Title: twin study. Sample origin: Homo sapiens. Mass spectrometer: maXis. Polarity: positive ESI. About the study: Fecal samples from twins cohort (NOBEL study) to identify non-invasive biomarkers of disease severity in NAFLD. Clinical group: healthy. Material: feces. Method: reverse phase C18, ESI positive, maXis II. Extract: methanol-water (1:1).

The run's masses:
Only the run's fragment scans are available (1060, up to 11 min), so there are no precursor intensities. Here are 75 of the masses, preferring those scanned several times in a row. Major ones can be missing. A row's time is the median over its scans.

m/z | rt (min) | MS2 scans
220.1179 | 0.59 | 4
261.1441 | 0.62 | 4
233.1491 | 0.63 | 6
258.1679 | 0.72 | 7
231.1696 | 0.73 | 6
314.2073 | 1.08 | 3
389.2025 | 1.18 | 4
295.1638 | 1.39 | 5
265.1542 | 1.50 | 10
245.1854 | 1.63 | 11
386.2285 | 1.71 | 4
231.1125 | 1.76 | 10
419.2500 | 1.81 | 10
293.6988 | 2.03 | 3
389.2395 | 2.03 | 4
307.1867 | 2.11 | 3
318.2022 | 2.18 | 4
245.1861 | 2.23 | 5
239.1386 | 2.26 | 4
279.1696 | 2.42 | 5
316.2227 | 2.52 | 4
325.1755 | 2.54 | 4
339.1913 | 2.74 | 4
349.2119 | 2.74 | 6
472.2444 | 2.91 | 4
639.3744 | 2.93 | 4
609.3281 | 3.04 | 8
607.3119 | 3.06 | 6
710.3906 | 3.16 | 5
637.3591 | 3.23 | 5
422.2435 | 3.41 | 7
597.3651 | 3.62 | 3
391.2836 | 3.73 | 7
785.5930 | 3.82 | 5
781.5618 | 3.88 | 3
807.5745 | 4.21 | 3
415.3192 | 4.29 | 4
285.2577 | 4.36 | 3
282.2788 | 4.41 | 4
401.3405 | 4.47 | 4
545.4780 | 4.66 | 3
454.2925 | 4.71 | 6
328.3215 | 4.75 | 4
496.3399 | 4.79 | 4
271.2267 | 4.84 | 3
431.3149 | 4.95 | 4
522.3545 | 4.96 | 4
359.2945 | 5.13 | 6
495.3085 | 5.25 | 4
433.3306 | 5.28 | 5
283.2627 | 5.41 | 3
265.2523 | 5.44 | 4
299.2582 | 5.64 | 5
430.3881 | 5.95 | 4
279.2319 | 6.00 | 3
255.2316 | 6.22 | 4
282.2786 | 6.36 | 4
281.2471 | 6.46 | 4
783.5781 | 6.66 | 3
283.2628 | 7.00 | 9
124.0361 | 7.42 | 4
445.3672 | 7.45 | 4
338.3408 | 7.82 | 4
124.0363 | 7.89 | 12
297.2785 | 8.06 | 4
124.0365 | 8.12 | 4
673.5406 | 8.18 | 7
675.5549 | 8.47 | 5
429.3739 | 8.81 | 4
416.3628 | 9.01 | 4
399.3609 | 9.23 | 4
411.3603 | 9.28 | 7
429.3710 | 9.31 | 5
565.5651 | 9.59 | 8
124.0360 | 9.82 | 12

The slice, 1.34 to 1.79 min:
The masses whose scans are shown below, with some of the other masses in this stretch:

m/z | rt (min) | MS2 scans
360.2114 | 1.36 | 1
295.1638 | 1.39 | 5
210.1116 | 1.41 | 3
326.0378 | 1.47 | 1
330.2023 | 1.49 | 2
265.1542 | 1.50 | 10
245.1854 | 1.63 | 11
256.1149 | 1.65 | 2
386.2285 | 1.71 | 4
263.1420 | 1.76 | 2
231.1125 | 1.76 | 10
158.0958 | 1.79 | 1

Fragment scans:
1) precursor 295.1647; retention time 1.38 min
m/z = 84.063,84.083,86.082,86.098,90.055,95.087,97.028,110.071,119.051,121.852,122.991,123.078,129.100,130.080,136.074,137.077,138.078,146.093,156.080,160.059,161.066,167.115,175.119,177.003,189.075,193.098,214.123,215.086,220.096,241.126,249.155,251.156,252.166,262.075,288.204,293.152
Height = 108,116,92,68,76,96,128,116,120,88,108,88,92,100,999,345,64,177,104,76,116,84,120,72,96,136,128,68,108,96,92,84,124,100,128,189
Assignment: Ion C15H23N2O4+, likely [M+H]+ of C15H22N2O4; structure open.

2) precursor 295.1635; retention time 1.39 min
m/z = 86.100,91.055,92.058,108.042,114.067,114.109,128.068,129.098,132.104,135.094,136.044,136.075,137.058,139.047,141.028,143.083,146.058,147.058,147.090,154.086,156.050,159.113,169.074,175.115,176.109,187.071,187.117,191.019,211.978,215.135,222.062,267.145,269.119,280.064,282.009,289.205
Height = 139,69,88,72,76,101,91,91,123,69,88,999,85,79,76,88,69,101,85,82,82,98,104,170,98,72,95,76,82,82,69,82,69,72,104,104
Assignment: Tentative composition C15H23N2O4+.
Assigned peaks: 187.071 C7H11N2O4+; 169.074 C8H11NO3+•; 159.113 C7H15N2O2+; 154.086 C8H12NO2+; 147.090 C9H11N2+; 136.075 C8H10NO+

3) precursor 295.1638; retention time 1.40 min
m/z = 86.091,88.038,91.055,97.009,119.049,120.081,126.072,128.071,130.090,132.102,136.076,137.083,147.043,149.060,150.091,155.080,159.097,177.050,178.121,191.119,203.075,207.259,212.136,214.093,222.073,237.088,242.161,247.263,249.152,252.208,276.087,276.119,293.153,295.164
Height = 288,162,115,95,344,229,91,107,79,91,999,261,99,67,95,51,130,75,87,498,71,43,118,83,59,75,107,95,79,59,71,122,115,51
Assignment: Tentatively H-Tyr-Leu-OH, CC(C)CC(NC(=O)C(N)Cc1ccc(O)cc1)C(=O)O or a related isomer (C15H22N2O4, [M+H]+).

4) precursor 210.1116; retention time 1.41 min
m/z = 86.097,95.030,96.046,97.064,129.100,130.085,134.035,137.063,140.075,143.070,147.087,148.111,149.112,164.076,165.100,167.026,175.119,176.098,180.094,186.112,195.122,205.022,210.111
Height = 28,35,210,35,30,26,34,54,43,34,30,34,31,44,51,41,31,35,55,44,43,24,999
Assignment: Tentative composition C11H16NO3+. A better scan would help confirm this.

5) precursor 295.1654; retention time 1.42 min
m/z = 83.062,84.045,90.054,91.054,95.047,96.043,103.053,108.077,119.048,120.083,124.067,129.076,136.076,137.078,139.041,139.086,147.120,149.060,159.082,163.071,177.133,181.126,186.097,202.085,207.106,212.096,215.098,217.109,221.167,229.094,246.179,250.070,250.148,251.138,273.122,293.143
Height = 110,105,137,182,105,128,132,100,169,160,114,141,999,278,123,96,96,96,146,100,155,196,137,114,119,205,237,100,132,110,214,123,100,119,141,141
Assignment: Tentative composition C15H23N2O4+.

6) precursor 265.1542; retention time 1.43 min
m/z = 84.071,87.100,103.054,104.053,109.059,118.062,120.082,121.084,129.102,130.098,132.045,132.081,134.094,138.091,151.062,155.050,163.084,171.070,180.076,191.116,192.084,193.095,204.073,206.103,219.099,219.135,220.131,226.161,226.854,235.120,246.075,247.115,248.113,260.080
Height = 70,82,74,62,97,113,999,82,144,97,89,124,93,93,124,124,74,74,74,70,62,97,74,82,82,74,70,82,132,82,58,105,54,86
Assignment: Ion C14H21N2O3+, likely [M+H]+ of C14H20N2O3; structure open. Some main peaks are unassigned, so the spectrum may be mixed.

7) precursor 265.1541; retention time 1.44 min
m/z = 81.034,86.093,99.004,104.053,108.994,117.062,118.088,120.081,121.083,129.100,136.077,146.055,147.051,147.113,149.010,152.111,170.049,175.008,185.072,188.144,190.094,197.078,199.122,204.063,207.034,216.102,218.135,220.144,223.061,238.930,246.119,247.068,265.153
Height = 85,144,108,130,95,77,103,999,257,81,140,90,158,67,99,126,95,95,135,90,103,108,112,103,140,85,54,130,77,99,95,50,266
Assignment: Tentatively Phenylalanylvaline, CC(C)C(NC(=O)C(N)Cc1ccccc1)C(=O)O or a related isomer (C14H20N2O3, [M+H]+).

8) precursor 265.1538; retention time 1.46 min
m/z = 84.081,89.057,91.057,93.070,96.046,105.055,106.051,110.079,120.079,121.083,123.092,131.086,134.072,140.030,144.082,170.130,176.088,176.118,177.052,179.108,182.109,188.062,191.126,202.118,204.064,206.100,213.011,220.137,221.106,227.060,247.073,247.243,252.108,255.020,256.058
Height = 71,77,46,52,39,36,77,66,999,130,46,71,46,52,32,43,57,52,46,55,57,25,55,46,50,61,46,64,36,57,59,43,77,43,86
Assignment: Composition C14H21N2O3+; not identified further.

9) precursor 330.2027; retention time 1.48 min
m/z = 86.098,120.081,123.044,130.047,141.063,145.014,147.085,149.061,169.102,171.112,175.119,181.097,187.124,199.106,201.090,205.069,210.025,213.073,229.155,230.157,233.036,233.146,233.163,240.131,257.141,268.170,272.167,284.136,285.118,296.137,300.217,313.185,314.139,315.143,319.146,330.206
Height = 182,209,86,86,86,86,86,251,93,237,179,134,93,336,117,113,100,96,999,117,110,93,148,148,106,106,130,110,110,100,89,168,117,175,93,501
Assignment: Fragments with one fitting formula: 123.044 C7H7O2+, 120.081 C8H10N+. Formula: undetermined. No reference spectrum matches.

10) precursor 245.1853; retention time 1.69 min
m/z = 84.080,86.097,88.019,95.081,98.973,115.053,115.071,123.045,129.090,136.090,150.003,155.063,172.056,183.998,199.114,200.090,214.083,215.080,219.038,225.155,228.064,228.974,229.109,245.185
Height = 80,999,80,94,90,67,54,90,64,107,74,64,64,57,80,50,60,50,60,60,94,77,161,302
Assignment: Composition C12H25N2O3+; not identified further. A better scan would help confirm this.

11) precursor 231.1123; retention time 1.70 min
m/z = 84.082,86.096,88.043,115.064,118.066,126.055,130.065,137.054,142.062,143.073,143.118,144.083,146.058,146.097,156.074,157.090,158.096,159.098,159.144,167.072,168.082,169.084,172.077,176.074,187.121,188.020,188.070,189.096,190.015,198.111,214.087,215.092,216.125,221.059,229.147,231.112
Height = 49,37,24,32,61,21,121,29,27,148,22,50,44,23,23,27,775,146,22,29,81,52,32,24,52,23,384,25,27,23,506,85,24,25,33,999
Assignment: Likely Tetrahydroharman-3-carboxylic acid, CC1NC(C(=O)O)Cc2c1[nH]c1ccccc21 (C13H14N2O2, [M+H]+). Class: Harmala alkaloids. A better scan would help confirm this.
Assigned peaks: 231.112 precursor; 188.070 C11H10NO2+ (C2H5N lost); 158.096 C11H12N+ (C2H3NO2 lost); 143.073 C10H9N+•; 130.065 C9H8N+ indolylmethyl (quinolinium)
Ranked candidates for C13H14N2O2 [M+H]+: Tetrahydroharman-3-carboxylic acid, CC1NC(C(=O)O)Cc2c1[nH]c1ccccc21 0.80; something else 0.20

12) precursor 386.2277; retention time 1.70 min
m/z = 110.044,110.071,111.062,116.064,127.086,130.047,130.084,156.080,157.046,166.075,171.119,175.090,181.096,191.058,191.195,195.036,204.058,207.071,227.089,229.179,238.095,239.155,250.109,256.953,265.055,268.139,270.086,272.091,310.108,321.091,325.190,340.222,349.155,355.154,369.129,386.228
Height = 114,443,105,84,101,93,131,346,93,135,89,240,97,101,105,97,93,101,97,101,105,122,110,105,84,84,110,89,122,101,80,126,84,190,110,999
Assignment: Precursor loses CH2O2 to 340.222. Fragments with one fitting formula: 156.080 C11H10N+, 127.086 C6H11N2O+. Formula: undetermined. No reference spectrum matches.

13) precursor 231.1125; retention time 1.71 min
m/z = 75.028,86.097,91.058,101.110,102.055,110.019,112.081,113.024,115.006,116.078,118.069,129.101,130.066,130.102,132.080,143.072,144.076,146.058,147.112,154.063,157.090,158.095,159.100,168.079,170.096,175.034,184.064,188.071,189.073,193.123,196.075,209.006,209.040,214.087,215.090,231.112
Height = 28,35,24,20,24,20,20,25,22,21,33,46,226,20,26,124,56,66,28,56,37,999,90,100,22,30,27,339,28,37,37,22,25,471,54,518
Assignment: Likely Tetrahydroharman-3-carboxylic acid, CC1NC(C(=O)O)Cc2c1[nH]c1ccccc21 (C13H14N2O2, [M+H]+).
Assigned peaks: 231.112 precursor; 214.087 C13H12NO2+ (NH3 lost); 188.071 C11H10NO2+ (C2H5N lost); 168.079 C12H10N+ (CH5NO2 lost); 158.095 C11H12N+ (C2H3NO2 lost); 143.072 C10H9N+•
Ranked candidates for C13H14N2O2 [M+H]+: Tetrahydroharman-3-carboxylic acid, CC1NC(C(=O)O)Cc2c1[nH]c1ccccc21 0.73; something else 0.27

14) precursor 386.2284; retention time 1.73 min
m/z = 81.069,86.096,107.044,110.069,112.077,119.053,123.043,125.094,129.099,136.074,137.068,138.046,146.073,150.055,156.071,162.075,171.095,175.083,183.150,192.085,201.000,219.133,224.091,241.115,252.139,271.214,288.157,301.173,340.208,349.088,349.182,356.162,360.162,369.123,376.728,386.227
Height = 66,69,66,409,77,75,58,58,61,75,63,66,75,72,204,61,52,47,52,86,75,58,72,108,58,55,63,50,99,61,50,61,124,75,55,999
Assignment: Precursor loses C8H13NO5 to 183.150. Fragments with one fitting formula: 86.096 C5H12N+, 81.069 C6H9+. Formula: undetermined. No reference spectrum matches.

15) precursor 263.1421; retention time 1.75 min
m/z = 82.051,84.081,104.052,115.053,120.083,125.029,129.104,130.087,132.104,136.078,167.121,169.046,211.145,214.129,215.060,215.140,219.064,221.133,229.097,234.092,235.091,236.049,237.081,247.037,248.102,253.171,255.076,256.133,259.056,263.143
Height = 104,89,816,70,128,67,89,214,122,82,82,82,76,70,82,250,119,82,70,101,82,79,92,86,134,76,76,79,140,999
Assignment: Fragments with one fitting formula: 115.053 C9H7+, 84.081 C5H10N+. Formula: undetermined. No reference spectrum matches.

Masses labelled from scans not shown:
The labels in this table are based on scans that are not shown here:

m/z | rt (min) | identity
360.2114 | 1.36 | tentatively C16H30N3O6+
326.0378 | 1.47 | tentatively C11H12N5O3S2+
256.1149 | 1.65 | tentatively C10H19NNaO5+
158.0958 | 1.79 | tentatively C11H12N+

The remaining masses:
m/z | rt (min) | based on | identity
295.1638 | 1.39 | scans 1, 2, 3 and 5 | tentatively H-Tyr-Leu-OH or an isomer, C15H22N2O4 [M+H]+
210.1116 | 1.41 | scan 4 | tentatively C11H16NO3+
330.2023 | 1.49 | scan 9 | unlabelled
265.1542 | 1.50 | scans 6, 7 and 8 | tentatively Phenylalanylvaline or an isomer, C14H20N2O3 [M+H]+
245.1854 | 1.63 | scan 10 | probably C12H25N2O3+
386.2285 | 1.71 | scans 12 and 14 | unlabelled
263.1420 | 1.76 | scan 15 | unlabelled
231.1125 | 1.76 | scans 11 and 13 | likely Tetrahydroharman-3-carboxylic acid, C13H14N2O2 [M+H]+